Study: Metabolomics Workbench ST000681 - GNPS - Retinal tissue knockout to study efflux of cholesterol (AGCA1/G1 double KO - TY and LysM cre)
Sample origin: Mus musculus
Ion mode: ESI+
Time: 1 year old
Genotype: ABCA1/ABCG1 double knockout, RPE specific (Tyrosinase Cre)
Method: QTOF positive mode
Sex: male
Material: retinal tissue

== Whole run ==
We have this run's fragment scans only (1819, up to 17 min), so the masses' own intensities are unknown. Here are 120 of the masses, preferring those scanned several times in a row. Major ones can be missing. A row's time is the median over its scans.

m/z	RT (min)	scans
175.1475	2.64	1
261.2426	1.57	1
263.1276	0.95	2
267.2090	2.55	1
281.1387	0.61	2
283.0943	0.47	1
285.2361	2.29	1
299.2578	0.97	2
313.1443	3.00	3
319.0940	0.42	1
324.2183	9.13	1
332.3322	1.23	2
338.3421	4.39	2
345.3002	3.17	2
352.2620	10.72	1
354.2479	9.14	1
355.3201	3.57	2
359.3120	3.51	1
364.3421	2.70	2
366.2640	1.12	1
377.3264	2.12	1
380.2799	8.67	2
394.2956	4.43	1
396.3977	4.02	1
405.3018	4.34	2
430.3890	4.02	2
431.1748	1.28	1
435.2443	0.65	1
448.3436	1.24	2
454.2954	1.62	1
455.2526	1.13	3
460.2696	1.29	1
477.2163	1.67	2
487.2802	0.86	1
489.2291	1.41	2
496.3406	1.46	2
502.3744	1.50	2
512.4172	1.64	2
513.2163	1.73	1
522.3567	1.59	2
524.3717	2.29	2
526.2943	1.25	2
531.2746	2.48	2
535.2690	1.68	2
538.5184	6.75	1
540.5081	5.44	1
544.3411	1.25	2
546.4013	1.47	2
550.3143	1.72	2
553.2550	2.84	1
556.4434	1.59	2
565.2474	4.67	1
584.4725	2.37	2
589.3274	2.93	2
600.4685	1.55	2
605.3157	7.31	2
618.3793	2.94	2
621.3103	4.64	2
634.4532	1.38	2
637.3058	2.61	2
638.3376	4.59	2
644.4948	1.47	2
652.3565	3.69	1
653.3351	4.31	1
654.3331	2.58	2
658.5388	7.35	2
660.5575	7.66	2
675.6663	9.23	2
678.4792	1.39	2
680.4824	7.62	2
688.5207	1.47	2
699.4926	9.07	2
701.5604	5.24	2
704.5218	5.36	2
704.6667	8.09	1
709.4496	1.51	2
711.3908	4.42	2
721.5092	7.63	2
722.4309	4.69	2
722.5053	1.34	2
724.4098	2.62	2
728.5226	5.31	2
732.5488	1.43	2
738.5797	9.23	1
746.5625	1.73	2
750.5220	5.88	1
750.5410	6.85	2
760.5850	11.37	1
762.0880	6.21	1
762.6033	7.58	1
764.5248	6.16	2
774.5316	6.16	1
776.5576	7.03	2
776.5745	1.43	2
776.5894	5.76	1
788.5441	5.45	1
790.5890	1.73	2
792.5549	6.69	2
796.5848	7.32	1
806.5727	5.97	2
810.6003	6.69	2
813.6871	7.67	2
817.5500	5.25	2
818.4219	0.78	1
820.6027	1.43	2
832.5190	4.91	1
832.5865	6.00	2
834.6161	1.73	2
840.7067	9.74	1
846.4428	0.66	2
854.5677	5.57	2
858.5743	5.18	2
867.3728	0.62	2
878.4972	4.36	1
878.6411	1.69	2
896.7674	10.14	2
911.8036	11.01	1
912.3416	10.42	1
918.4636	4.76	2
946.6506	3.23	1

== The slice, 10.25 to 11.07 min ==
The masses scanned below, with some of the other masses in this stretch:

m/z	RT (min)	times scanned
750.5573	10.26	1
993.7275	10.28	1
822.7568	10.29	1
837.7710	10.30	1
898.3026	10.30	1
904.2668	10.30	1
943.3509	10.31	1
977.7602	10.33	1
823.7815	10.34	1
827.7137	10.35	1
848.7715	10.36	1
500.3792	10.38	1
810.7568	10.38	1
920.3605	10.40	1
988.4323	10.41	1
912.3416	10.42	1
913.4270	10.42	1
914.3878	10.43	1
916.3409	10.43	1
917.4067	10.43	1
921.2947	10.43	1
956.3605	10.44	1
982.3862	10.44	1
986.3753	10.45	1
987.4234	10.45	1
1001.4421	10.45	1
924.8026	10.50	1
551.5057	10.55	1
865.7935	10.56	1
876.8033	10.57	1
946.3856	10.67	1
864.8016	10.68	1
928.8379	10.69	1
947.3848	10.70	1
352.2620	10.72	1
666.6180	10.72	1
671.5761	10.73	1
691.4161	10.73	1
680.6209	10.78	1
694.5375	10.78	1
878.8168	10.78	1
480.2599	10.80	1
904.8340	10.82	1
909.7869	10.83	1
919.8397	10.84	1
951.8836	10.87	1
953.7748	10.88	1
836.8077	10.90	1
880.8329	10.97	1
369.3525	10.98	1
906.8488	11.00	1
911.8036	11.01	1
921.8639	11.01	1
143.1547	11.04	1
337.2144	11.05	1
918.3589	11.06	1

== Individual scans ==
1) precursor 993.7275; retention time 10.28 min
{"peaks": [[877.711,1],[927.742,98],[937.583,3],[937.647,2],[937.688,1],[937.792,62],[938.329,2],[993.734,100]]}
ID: Tentative composition C63H102KO6+.

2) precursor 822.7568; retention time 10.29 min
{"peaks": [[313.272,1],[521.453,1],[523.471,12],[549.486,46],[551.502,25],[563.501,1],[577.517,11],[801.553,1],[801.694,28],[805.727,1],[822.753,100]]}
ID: Assigned product ions: 551.502 C35H67O4+, 549.486 C35H65O4+, 523.471 C33H63O4+. triacylglycerol; TG 48:1; C51H96O6; [M+NH4]+. Only the total of carbons and double bonds is known.

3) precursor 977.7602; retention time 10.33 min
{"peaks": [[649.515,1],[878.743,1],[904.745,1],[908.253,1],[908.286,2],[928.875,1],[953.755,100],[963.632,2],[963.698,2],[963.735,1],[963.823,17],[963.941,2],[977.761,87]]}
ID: Tentative composition C65H101O6+.

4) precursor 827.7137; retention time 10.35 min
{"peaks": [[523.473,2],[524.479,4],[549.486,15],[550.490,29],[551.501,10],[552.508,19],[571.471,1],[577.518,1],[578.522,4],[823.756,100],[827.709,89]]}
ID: Elutes with scan 2, and together they fit one molecule, C51H96O6, as [M+NH4]+ there and [M+Na]+ here. That would make the ion C51H96NaO6+.

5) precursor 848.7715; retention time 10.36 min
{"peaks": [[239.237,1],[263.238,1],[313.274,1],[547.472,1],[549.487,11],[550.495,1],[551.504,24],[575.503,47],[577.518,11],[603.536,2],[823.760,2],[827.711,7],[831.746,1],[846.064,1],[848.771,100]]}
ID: Fragments: 577.518 C37H69O4+, 575.503 C37H67O4+, 551.504 C35H67O4+, 549.487 C35H65O4+. Lipid: TG 50:2 (C53H98O6, [M+NH4]+).

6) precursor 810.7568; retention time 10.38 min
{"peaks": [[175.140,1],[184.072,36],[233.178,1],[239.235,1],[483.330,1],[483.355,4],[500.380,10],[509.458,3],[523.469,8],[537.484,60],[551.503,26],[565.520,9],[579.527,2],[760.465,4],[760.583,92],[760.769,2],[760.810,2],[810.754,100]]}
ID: Fragments: 565.520 C36H69O4+, 551.503 C35H67O4+, 537.484 C34H65O4+, 523.469 C33H63O4+. Level 3: TG 47:0 | C50H96O6 | [M+NH4]+.

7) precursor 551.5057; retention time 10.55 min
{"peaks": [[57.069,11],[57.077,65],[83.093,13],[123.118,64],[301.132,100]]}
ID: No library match. Formula: undetermined. Small ions: 123.118 C9H15+, 57.069 C4H9+.

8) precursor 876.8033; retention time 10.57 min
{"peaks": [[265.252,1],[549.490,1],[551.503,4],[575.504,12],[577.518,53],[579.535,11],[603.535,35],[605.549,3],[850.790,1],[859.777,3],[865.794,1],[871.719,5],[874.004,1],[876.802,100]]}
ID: Peaks explained: 605.549 C39H73O4+, 603.535 C39H71O4+, 579.535 C37H71O4+, 577.518 C37H69O4+, 575.504 C37H67O4+, 551.503 C35H67O4+. triacylglycerol; TG 52:2; C55H102O6; [M+NH4]+. Sum composition; the individual chains are not resolved.

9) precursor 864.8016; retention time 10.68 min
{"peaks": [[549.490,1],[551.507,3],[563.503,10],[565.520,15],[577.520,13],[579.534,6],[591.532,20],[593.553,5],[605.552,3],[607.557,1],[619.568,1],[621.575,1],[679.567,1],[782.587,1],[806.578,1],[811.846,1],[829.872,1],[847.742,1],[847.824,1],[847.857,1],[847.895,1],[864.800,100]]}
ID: Fragment formulas: 593.553 C38H73O4+, 591.532 C38H71O4+, 579.534 C37H71O4+, 577.520 C37H69O4+, 565.520 C36H69O4+, 563.503 C36H67O4+. [M+NH4]+ of TG 51:1, C54H102O6 (rule-based lipid annotation). Sum composition; the individual chains are not resolved.

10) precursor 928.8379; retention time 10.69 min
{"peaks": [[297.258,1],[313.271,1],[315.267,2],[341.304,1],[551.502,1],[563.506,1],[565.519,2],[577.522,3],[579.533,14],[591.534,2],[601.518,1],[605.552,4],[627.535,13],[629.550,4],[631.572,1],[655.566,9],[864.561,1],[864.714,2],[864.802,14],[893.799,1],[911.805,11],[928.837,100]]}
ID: Fragment formulas: 864.802 C54H106NO6+, 627.535 C41H71O4+, 579.533 C37H71O4+. Ion formula C59H110NO6+; adduct and structure open. Confidence 0.99.

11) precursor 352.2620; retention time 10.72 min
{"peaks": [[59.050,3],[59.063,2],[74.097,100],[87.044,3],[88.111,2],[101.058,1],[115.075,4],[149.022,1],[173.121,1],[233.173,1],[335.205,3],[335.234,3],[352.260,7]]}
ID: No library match. Tentative formulas, best first: C19H34N3O3+, score 0.45. Small ions: 74.097 C4H12N+.

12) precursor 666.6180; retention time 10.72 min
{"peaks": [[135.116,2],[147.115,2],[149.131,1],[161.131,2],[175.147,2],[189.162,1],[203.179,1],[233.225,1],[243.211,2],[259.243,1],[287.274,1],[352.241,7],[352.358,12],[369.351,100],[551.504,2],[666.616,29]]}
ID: Fragment formulas: 369.351 C27H45+, 352.358 C23H46NO+. Level 3: CE 18:2 | C45H76O2 | [M+NH4]+. Double-bond position and branching are not determined.

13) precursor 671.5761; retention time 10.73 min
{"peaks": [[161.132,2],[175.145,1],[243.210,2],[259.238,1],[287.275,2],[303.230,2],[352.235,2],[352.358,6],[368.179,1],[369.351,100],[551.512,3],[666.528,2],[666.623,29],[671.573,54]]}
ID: Elutes with scan 12, and the two masses fit one molecule, C45H76O2, as [M+NH4]+ there and [M+Na]+ here. [M+Na]+ of CE 18:2, C45H76O2. This ion alone may not settle the call. Confidence 0.92.

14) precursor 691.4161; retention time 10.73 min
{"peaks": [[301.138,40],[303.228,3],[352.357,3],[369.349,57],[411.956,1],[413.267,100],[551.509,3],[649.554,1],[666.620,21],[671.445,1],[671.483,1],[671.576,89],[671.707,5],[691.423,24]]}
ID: Tentative composition C40H60NaO8+. Confidence 0.64.
Structure candidates for C40H60O8 [M+Na]+, most likely first: CCC(C)C(=O)c1c(O)c(CC=C(C)C)c(O)c(C(CCCCC(C)C)c2c(O)c(CC=C(C)C)c(O)c(C(O)C(C)CC)c2O)c1O (in silico), p=0.15 | something else, p=0.85

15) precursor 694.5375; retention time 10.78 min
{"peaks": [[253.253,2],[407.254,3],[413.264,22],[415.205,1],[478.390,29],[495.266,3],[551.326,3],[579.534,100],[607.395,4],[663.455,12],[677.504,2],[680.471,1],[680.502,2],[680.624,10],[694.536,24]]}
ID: Ion formula C37H77NO8P+; adduct and structure open.

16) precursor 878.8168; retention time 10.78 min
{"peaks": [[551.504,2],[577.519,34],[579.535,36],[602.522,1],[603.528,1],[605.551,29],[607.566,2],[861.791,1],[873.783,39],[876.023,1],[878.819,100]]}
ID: Fragments: 605.551 C39H73O4+, 579.535 C37H71O4+, 577.519 C37H69O4+, 551.504 C35H67O4+. triacylglycerol; TG 52:1; C55H104O6; [M+NH4]+.

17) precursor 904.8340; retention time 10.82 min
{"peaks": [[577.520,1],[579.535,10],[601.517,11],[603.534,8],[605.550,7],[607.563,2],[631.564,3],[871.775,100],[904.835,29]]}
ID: Peaks explained: 605.550 C39H73O4+, 603.534 C39H71O4+, 579.535 C37H71O4+. Tentative composition C57H110NO6+. Much of the strong signal is not assigned to this ion.

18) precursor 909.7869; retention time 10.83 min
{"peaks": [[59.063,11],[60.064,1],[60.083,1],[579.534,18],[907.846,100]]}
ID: Tentative composition C57H106NaO6+. This ion alone may not settle the call.

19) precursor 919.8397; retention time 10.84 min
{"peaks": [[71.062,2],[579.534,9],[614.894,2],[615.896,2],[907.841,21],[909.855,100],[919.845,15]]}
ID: Tentative composition C57H111N2O6+. This ion alone may not settle the call. Much of the strong signal is not assigned to this ion.

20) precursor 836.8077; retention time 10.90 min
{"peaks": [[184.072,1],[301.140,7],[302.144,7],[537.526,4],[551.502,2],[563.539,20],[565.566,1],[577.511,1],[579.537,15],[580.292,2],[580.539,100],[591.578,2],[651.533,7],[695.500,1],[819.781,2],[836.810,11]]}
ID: Fragment formulas: 579.537 C37H71O4+, 563.539 C37H71O3+, 537.526 C35H69O3+. Tentative composition C53H106NO5+.

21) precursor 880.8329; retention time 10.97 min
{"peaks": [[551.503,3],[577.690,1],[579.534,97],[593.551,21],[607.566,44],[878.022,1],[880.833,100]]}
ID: Assigned product ions: 607.566 C39H75O4+, 579.534 C37H71O4+. Level 3: TG 52:0 | C55H106O6 | [M+NH4]+.

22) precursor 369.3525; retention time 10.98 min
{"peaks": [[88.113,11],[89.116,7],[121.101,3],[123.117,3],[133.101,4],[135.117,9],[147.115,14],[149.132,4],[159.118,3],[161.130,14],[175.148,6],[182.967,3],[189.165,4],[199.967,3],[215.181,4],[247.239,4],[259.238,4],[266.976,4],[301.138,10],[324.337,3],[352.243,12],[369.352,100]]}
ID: Ion formula C27H45+; adduct and structure open. This scan alone may not settle the call.

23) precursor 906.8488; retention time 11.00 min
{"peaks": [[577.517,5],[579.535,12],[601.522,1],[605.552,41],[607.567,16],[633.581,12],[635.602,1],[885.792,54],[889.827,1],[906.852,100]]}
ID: Lipid: TG 54:1 (C57H108O6, [M+NH4]+). Sum composition; the individual chains are not resolved.

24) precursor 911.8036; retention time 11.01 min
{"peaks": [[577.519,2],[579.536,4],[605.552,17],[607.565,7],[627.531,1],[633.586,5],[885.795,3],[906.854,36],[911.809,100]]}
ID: Elutes with scan 23, and together they fit one molecule, C57H108O6, as [M+NH4]+ there and [M+Na]+ here. The ion is then C57H108NaO6+.

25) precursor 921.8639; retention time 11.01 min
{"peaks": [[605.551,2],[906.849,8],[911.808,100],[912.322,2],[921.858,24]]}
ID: Tentative composition C57H113N2O6+. This ion alone may not settle the call. Much of the strong signal is not assigned to this ion.

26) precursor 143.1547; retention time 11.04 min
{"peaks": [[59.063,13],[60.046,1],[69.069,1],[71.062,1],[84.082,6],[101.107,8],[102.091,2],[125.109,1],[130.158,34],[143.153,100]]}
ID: Tentative composition C8H19N2+. This ion alone may not settle the call.

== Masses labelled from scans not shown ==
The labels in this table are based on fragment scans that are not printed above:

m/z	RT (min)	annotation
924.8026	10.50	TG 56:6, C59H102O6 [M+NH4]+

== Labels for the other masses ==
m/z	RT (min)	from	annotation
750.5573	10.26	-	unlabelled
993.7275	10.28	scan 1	tentatively C63H102KO6+
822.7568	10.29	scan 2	TG 48:1, C51H96O6 [M+NH4]+
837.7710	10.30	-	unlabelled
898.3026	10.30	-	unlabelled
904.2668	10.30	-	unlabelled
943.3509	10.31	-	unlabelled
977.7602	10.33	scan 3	tentatively C65H101O6+
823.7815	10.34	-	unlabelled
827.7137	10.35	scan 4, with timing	probably [M+Na]+ of the molecule that gives 822.7568 (TG 48:1)
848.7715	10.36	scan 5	TG 50:2, C53H98O6 [M+NH4]+
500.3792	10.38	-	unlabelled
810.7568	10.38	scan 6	TG 47:0, C50H96O6 [M+NH4]+
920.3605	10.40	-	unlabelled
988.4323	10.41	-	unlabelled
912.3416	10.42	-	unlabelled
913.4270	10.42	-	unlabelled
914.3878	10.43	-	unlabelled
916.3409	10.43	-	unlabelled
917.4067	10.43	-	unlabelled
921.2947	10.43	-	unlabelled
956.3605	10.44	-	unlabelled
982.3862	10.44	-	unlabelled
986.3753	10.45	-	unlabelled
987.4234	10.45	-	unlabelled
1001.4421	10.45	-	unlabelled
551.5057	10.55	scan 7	unlabelled
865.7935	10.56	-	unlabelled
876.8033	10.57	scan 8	TG 52:2, C55H102O6 [M+NH4]+
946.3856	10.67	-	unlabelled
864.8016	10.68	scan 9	TG 51:1, C54H102O6 [M+NH4]+
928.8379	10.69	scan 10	C59H110NO6+
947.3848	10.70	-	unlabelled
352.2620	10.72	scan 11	unlabelled
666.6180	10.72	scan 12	CE 18:2, C45H76O2 [M+NH4]+
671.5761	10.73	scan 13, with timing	probably [M+Na]+ of the molecule that gives 666.6180 (CE 18:2)
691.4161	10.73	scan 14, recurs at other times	tentatively C40H60NaO8+ (perhaps background, or a peak's tail)
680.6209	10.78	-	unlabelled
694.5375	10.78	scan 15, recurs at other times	probably C37H77NO8P+ (perhaps background, or a peak's tail)
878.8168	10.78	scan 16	TG 52:1, C55H104O6 [M+NH4]+
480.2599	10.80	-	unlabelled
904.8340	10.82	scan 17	tentatively C57H110NO6+ (the spectrum may be mixed)
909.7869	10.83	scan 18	tentatively C57H106NaO6+
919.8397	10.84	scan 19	tentatively C57H111N2O6+ (the spectrum may be mixed)
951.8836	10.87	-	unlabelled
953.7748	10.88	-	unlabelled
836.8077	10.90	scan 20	tentatively C53H106NO5+
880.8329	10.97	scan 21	TG 52:0, C55H106O6 [M+NH4]+
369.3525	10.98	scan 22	probably C27H45+
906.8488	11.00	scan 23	TG 54:1, C57H108O6 [M+NH4]+
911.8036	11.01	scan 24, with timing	probably [M+Na]+ of the molecule that gives 906.8488 (TG 54:1)
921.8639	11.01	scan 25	tentatively C57H113N2O6+ (the spectrum may be mixed)
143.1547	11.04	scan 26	tentatively C8H19N2+
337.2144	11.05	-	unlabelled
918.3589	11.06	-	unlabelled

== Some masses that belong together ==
- At 10.29 min, 2 masses probably come from one molecule, TG 48:1 (C51H96O6): 822.7568 [M+NH4]+ and 827.7137 [M+Na]+.
- At 10.72 min, 2 masses probably come from one molecule, CE 18:2 (C45H76O2): 666.6180 [M+NH4]+ and 671.5761 [M+Na]+.
- At 11.00 min, 2 masses probably come from one molecule, TG 54:1 (C57H108O6): 906.8488 [M+NH4]+ and 911.8036 [M+Na]+.